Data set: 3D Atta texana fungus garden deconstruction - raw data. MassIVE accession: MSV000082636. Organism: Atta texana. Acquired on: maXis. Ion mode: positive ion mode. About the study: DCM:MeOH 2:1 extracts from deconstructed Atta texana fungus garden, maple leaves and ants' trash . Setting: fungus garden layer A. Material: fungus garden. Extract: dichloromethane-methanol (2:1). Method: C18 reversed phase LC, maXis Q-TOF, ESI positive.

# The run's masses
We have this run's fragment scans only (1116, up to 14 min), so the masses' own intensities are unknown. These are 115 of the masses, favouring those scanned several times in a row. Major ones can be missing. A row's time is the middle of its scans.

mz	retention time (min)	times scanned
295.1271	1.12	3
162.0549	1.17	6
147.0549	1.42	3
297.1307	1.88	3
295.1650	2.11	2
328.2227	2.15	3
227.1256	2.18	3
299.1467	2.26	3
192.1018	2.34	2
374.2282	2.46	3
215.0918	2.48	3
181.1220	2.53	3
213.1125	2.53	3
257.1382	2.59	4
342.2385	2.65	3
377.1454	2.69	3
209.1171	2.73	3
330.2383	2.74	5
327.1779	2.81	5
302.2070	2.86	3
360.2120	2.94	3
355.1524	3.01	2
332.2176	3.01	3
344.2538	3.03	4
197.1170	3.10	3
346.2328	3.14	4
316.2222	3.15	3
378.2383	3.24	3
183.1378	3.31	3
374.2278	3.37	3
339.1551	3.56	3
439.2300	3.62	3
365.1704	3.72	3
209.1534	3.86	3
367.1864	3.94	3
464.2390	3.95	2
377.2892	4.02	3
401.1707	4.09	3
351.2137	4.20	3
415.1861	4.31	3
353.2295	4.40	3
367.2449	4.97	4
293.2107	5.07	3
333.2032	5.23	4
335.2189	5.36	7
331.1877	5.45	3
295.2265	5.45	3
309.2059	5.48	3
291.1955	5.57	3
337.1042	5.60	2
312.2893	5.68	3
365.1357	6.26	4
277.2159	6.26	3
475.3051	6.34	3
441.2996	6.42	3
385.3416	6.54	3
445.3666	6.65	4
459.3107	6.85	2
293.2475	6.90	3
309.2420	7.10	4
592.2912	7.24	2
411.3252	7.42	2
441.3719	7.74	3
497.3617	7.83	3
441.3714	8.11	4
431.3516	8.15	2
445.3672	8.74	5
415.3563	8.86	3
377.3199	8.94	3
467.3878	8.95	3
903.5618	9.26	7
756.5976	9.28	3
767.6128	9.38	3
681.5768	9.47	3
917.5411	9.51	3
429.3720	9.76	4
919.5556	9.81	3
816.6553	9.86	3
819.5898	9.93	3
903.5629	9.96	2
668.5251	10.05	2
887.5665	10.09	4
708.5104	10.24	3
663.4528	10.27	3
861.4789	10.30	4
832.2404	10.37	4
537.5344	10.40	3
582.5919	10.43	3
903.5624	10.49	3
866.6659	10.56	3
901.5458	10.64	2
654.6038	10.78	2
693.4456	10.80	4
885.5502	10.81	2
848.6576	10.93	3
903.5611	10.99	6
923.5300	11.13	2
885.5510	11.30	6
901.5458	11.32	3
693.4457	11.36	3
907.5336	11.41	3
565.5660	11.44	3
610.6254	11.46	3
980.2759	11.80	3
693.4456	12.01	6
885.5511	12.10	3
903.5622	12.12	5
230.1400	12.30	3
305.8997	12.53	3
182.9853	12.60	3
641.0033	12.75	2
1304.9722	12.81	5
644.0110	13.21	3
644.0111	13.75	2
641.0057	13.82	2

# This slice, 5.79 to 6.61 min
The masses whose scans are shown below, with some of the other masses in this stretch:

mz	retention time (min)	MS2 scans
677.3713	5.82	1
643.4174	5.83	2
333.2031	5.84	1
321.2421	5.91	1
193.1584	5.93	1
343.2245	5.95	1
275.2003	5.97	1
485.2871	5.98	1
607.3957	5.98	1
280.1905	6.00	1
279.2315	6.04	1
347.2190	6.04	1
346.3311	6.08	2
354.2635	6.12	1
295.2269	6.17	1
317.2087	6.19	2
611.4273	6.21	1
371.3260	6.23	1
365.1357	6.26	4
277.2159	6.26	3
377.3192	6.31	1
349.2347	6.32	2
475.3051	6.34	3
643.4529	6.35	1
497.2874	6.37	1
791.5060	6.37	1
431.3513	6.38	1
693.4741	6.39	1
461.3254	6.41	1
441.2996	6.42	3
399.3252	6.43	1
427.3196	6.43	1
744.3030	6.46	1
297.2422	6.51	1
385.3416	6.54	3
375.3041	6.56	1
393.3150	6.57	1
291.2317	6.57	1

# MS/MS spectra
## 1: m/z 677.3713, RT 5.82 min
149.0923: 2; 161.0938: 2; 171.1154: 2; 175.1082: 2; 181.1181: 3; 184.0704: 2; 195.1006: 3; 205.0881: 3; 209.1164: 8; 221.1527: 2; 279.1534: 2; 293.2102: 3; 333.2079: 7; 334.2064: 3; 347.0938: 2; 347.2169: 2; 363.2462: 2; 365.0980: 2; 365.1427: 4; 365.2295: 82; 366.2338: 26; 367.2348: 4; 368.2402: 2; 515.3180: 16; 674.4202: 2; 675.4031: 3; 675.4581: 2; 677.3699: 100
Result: Tentative composition C31H58NaO14+. A better scan would help confirm this.
Peak formulas, by exact mass:
- 677.3699 precursor
- 515.3180 C25H48NaO9+
- 365.2295 C19H34NaO5+
- 209.1164 C12H17O3+

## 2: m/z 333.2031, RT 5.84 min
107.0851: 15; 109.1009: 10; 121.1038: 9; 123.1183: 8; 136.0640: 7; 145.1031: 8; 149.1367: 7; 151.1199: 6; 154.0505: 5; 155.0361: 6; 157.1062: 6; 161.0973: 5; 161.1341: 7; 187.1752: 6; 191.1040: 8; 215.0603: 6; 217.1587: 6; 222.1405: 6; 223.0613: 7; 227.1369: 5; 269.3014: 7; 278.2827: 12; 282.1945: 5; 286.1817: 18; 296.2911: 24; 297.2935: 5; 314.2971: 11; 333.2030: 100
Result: The ion is C18H30NaO4+. Another ion of the same compound would help confirm this.

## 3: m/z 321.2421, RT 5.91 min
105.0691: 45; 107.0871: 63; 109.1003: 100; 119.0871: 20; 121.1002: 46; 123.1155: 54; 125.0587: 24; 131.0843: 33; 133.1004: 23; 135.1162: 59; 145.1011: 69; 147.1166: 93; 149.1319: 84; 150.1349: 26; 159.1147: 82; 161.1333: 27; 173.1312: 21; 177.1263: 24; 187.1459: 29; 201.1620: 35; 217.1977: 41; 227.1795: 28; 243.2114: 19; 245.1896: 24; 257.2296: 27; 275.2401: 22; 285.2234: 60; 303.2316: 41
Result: The ion is C20H33O3+.
Peak formulas, by exact mass:
- 303.2316 C20H31O2+ loss of H2O
- 245.1896 C17H25O+ loss of C3H8O2
- 243.2114 C18H27+ loss of C2H6O3
- 227.1795 C17H23+
- 177.1263 C12H17O+
- 161.1333 C12H17+
- 149.1319 C11H17+
- 147.1166 C11H15+
- 135.1162 C10H15+
- 125.0587 C7H9O2+
- 109.1003 C8H13+
- 105.0691 C8H9+

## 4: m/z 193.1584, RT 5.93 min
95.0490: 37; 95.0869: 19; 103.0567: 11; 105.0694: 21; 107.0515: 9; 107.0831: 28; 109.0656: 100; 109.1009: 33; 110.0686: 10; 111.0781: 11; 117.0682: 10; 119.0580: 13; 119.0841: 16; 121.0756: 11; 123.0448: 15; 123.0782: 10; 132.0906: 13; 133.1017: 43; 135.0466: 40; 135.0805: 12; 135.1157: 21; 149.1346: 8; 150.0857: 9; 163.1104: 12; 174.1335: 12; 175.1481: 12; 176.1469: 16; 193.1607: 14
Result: The ion is C13H21O+.
Peak formulas, by exact mass:
- 193.1607 precursor
- 175.1481 C13H19+ loss of H2O
- 135.0805 C9H11O+ loss of C4H10
- 109.1009 C8H13+ loss of C5H8O
- 109.0656 C7H9O+ loss of C6H12
- 105.0694 C8H9+ loss of C5H12O
- 95.0490 C6H7O+ loss of C7H14
Ranked candidates for C13H20O [M+H]+:
- beta-ionone, CC(=O)C=CC1=C(C)CCCC1(C)C: 0.24
- pseudoionone, CC(=O)C=CC=C(C)CCC=C(C)C: 0.21
- other: 0.55

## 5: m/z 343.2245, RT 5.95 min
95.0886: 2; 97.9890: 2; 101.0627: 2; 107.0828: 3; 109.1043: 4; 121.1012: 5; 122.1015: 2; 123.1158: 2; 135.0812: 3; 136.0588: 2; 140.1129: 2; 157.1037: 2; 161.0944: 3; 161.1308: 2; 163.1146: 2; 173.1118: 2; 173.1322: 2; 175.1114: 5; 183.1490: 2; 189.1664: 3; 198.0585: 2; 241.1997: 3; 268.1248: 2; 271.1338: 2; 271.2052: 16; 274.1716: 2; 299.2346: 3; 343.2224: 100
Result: Tentative composition C20H32NaO3+.
Peak formulas, by exact mass:
- 343.2224 precursor
- 299.2346 C19H32NaO+ loss of CO2
- 271.2052 C19H27O+
- 175.1114 C12H15O+
- 173.1322 C13H17+
- 161.0944 C9H14NaO+
- 135.0812 C9H11O+
- 123.1158 C9H15+

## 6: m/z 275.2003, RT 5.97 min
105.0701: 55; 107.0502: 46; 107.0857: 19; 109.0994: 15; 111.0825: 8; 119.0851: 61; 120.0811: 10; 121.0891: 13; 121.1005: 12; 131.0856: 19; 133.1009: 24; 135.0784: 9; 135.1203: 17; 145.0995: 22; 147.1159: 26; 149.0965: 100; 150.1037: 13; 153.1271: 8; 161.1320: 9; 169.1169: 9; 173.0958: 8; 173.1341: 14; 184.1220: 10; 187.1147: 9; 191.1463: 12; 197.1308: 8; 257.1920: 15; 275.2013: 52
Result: Tentative formulas, best first: C18H27O2+, score 0.90. Under C18H27O2+: fragments: 173.0958 C12H13O+, 161.1320 C12H17+, 153.1271 C10H17O+, 149.0965 C10H13O+, 147.1159 C11H15+, 131.0856 C10H11+, 119.0851 C9H11+, 107.0857 C8H11+, 105.0701 C8H9+. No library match.

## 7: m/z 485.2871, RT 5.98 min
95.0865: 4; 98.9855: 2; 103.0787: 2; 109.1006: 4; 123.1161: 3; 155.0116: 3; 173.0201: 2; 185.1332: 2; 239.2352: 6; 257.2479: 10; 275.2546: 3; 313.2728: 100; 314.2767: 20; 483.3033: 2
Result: Likely the lipid LPG 16:0 (C22H45O9P, [M+H]+). A better scan would help confirm this.
Peak formulas, by exact mass:
- 313.2728 C19H37O3+
- 257.2479 C16H33O2+
- 109.1006 C8H13+

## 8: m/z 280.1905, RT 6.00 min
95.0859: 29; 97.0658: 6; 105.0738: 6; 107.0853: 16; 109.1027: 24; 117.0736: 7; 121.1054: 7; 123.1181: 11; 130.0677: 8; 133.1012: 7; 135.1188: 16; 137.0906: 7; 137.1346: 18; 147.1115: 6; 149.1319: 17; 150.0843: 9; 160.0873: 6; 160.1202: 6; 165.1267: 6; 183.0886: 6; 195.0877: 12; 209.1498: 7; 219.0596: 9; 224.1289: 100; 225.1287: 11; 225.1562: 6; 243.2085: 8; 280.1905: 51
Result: Likely formula C16H25NO3 ([M+H]+, ion C16H26NO3+).
Peak formulas, by exact mass:
- 280.1905 precursor
- 224.1289 C12H18NO3+ loss of C4H8
- 165.1267 C11H17O+
- 149.1319 C11H17+
- 107.0853 C8H11+
- 95.0859 C7H11+

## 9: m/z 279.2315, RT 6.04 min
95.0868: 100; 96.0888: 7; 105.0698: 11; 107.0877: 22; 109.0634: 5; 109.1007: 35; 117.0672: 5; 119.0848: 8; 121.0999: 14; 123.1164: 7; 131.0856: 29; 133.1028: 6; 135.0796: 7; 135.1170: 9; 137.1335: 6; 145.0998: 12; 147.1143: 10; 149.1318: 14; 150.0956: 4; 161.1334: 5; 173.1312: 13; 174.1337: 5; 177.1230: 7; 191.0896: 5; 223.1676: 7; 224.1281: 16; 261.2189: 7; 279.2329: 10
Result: The ion is C18H31O2+. A better scan would help confirm this.

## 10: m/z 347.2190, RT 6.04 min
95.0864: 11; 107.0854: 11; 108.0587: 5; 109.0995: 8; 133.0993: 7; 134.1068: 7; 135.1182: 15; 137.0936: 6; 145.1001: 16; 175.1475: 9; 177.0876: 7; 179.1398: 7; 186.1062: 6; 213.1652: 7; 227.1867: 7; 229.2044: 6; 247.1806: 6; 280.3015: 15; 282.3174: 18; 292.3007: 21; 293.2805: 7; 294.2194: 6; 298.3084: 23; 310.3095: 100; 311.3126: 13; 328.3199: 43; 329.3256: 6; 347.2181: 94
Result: Tentative composition C19H32NaO4+. Another ion of the same compound would help confirm this. Much of the strong signal is not assigned to this ion.

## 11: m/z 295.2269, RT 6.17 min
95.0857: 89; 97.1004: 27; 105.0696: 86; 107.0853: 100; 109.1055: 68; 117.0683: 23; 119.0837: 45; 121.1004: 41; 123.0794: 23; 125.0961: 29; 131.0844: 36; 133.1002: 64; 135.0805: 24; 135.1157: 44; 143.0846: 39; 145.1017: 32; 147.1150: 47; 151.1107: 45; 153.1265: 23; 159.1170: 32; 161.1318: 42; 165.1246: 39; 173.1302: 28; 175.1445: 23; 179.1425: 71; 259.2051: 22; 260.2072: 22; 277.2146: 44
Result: Tentative composition C18H31O3+.
Peak formulas, by exact mass:
- 277.2146 C18H29O2+ loss of H2O
- 259.2051 C18H27O+ loss of 2 H2O
- 179.1425 C12H19O+
- 161.1318 C12H17+
- 159.1170 C12H15+
- 153.1265 C10H17O+
- 151.1107 C10H15O+
- 143.0846 C11H11+
- 135.0805 C9H11O+
- 125.0961 C8H13O+
- 123.0794 C8H11O+
- 107.0853 C8H11+
- 105.0696 C8H9+
- 97.1004 C7H13+
- 95.0857 C7H11+

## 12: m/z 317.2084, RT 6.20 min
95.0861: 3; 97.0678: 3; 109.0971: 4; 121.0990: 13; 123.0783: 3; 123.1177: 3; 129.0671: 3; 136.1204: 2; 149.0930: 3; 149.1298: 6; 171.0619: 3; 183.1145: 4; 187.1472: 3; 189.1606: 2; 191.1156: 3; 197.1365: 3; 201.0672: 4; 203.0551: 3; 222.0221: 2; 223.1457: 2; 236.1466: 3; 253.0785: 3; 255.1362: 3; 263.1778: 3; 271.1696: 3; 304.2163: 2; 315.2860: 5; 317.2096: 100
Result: Tentative composition C18H30NaO3+.

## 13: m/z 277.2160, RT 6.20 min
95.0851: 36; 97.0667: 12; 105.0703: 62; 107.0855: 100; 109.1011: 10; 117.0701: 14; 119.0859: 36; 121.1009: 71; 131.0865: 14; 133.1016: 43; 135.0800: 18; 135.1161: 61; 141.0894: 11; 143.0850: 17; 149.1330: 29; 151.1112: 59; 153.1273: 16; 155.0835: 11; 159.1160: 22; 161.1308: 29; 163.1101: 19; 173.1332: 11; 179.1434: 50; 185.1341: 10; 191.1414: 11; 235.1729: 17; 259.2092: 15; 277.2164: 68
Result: The ion is C18H29O2+.
Peak formulas, by exact mass:
- 277.2164 precursor
- 179.1434 C12H19O+ loss of C6H10O
- 173.1332 C13H17+
- 159.1160 C12H15+
- 153.1273 C10H17O+
- 151.1112 C10H15O+
- 149.1330 C11H17+
- 143.0850 C11H11+
- 135.1161 C10H15+
- 135.0800 C9H11O+
- 119.0859 C9H11+
- 117.0701 C9H9+
- 109.1011 C8H13+
- 107.0855 C8H11+
- 105.0703 C8H9+
- 95.0851 C7H11+

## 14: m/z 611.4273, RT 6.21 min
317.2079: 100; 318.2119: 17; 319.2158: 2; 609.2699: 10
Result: Tentative composition C36H60NaO6+.
Peak formulas, by exact mass:
- 317.2079 C18H30NaO3+

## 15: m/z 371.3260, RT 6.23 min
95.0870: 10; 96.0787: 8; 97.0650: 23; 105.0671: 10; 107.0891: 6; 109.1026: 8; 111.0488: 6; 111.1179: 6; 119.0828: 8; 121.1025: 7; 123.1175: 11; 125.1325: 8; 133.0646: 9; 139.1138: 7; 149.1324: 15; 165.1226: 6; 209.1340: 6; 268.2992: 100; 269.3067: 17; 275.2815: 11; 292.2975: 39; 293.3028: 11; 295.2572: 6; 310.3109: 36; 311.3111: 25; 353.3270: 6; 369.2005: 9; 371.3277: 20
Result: Tentative composition C21H43N2O3+.
Peak formulas, by exact mass:
- 371.3277 precursor
- 310.3109 C20H40NO+ loss of CH3NO2
- 268.2992 C18H38N+
- 165.1226 C6H17N2O3+
- 149.1324 C11H17+
- 133.0646 C9H9O+
- 125.1325 C9H17+
- 123.1175 C9H15+
- 97.0650 C6H9O+

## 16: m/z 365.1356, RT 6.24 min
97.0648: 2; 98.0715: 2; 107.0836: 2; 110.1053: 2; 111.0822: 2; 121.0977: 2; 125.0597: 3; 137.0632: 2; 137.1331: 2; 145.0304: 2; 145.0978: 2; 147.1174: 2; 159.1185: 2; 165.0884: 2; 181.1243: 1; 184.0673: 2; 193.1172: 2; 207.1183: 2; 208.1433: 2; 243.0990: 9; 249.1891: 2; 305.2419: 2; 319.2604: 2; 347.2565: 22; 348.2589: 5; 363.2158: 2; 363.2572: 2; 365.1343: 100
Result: Tentative composition C20H22NaO5+.

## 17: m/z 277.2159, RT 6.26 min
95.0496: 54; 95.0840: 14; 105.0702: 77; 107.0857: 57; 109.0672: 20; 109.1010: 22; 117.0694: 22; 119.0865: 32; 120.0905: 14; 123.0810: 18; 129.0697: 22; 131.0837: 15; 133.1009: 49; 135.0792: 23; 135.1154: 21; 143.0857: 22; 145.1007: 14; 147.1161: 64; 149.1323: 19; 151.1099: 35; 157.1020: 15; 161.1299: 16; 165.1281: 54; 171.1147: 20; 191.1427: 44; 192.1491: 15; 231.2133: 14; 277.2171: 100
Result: The ion is C18H29O2+.
Peak formulas, by exact mass:
- 277.2171 precursor
- 191.1427 C13H19O+ loss of C5H10O
- 165.1281 C11H17O+
- 149.1323 C11H17+
- 147.1161 C11H15+
- 143.0857 C11H11+
- 129.0697 C10H9+
- 123.0810 C8H11O+
- 117.0694 C9H9+
- 109.1010 C8H13+
- 107.0857 C8H11+
- 105.0702 C8H9+
- 95.0496 C6H7O+

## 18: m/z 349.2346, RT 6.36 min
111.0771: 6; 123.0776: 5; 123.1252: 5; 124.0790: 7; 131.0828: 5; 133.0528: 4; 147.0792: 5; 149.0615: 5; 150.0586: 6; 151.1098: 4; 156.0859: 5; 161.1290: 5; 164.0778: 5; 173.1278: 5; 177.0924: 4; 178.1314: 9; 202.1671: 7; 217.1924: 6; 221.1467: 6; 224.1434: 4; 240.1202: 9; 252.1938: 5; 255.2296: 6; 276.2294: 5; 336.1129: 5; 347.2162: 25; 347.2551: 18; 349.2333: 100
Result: Losses from the precursor: C5H8O4 to 217.1924. No confident formula. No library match.

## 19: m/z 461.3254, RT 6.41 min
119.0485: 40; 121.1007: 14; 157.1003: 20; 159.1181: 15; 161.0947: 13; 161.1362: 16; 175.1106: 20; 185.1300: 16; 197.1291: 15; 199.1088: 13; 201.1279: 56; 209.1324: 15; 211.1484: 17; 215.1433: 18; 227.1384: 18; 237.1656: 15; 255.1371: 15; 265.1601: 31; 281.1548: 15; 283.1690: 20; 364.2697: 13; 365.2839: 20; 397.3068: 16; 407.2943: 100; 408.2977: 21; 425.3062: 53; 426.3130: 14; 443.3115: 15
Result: The ion is C28H45O5+. Class: Steroids and steroid derivatives.
Peak formulas, by exact mass:
- 426.3130 C28H42O3+•
- 425.3062 C28H41O3+ loss of 2 H2O
- 407.2943 C28H39O2+ loss of 3 H2O
- 365.2839 C26H37O+
- 215.1433 C15H19O+
- 211.1484 C16H19+
- 209.1324 C16H17+
- 201.1279 C14H17O+
- 157.1003 C12H13+
- 119.0485 C8H7O+
Ranked candidates for C28H44O5 [M+H]+:
- Auransterol, C=C(CCC1(C)OC2OC34C(O)CC5CC(O)CCC5(C)C3CCC23C1CC(O)C34)C(C)C: 0.14
- other: 0.86

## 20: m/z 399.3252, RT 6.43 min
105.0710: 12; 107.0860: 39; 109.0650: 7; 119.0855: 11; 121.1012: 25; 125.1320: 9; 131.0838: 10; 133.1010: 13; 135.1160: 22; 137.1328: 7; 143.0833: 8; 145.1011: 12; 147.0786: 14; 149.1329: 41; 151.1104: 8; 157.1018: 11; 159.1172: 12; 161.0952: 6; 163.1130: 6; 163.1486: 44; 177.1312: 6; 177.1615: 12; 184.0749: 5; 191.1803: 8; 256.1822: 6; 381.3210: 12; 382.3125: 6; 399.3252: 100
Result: The ion is C27H43O2+.
Peak formulas, by exact mass:
- 399.3252 precursor
- 256.1822 C18H24O+•
- 163.1486 C12H19+
- 161.0952 C11H13O+
- 159.1172 C12H15+
- 157.1018 C12H13+
- 149.1329 C11H17+
- 137.1328 C10H17+
- 135.1160 C10H15+
- 125.1320 C9H17+
- 119.0855 C9H11+
- 109.0650 C7H9O+
- 107.0860 C8H11+

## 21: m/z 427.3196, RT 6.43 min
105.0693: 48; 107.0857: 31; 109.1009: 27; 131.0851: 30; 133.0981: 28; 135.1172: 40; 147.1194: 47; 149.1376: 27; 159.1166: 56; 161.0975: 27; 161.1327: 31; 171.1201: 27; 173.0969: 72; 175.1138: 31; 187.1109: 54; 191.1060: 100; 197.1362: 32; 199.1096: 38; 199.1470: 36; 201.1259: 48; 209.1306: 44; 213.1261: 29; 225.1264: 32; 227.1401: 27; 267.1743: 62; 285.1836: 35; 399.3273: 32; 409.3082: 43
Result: The ion is C28H43O3+.
Peak formulas, by exact mass:
- 409.3082 C28H41O2+ loss of H2O
- 399.3273 C27H43O2+ loss of CO
- 285.1836 C19H25O2+
- 267.1743 C19H23O+
- 225.1264 C16H17O+
- 213.1261 C15H17O+
- 199.1470 C15H19+
- 191.1060 C12H15O2+
- 187.1109 C13H15O+
- 173.0969 C12H13O+
- 161.1327 C12H17+
- 159.1166 C12H15+
- 135.1172 C10H15+
- 131.0851 C10H11+
- 109.1009 C8H13+
- 107.0857 C8H11+
- 105.0693 C8H9+
Ranked candidates for C28H42O3 [M+H]+:
- 5,8-Epidioxyergosta-6,9(11),22-trien-3-ol, CC(C)C(C)C=CC(C)C1CCC2C34C=CC5(CC(O)CCC5(C)C3=CCC12C)OO4: 0.20
- C=C(C=CC(C)C1CCC2C1(C)CCC1C23C=CC2(CC(O)CCC12C)OO3)C(C)C: 0.03
- other: 0.77

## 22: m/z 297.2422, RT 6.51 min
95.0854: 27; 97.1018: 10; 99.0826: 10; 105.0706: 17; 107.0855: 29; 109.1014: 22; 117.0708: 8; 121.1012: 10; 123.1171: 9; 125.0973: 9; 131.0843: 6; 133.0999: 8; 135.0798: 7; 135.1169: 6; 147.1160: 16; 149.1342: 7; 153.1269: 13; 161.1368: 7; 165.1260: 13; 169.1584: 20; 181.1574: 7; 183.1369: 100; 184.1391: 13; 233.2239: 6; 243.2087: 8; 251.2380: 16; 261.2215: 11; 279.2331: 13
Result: The ion is C18H33O3+.
Peak formulas, by exact mass:
- 279.2331 C18H31O2+ loss of H2O
- 261.2215 C18H29O+ loss of 2 H2O
- 251.2380 C17H31O+ loss of CH2O2
- 183.1369 C11H19O2+
- 169.1584 C11H21O+
- 153.1269 C10H17O+
- 147.1160 C11H15+
- 135.1169 C10H15+
- 135.0798 C9H11O+
- 123.1171 C9H15+
- 109.1014 C8H13+
- 107.0855 C8H11+
- 105.0706 C8H9+
- 97.1018 C7H13+
- 95.0854 C7H11+

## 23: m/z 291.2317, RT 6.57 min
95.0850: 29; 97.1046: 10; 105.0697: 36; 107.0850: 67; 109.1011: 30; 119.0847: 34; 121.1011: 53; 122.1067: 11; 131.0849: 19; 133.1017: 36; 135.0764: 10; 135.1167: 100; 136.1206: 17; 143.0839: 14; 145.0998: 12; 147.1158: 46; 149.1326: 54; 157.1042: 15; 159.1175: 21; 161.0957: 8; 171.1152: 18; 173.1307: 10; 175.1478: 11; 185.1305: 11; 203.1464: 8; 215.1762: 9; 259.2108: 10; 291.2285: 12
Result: Tentative composition C19H31O2+.
Peak formulas, by exact mass:
- 291.2285 precursor
- 175.1478 C13H19+
- 161.0957 C11H13O+
- 159.1175 C12H15+
- 149.1326 C11H17+
- 147.1158 C11H15+
- 135.1167 C10H15+
- 131.0849 C10H11+
- 119.0847 C9H11+
- 109.1011 C8H13+
- 107.0850 C8H11+
- 105.0697 C8H9+
- 95.0850 C7H11+

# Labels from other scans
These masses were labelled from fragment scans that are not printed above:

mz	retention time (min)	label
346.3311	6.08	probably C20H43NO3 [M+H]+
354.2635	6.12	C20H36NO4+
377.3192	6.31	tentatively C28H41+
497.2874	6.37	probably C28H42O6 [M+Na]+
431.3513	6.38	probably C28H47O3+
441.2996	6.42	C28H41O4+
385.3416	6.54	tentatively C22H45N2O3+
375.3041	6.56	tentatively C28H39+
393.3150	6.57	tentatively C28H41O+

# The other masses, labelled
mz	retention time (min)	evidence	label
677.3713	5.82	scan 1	tentatively C31H58NaO14+
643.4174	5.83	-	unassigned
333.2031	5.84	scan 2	probably C18H30NaO4+
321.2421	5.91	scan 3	C20H33O3+
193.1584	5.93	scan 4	C13H21O+
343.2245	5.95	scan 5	tentatively C20H32NaO3+
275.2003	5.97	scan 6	unassigned
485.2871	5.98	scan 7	likely LPG 16:0, C22H45O9P [M+H]+
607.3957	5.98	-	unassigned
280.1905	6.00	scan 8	probably C16H25NO3 [M+H]+
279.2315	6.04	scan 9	probably C18H31O2+
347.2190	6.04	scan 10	tentatively C19H32NaO4+ (the spectrum may be mixed)
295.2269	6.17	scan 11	tentatively C18H31O3+
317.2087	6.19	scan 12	tentatively C18H30NaO3+
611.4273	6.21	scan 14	tentatively C36H60NaO6+
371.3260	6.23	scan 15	tentatively C21H43N2O3+
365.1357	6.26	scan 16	tentatively C20H22NaO5+
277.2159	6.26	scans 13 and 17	C18H29O2+
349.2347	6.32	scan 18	unassigned
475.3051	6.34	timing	probably [M+H]+ of the molecule that gives 497.2874 (C28H42O6)
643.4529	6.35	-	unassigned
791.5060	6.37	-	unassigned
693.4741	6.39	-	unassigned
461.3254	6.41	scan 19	C28H45O5+
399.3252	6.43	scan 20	C27H43O2+
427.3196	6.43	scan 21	C28H43O3+
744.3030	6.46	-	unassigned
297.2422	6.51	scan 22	C18H33O3+
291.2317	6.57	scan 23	tentatively C19H31O2+

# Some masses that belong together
- At 6.37 min, 2 masses probably come from one molecule, C28H42O6: 497.2874 [M+Na]+ and 475.3051 [M+H]+.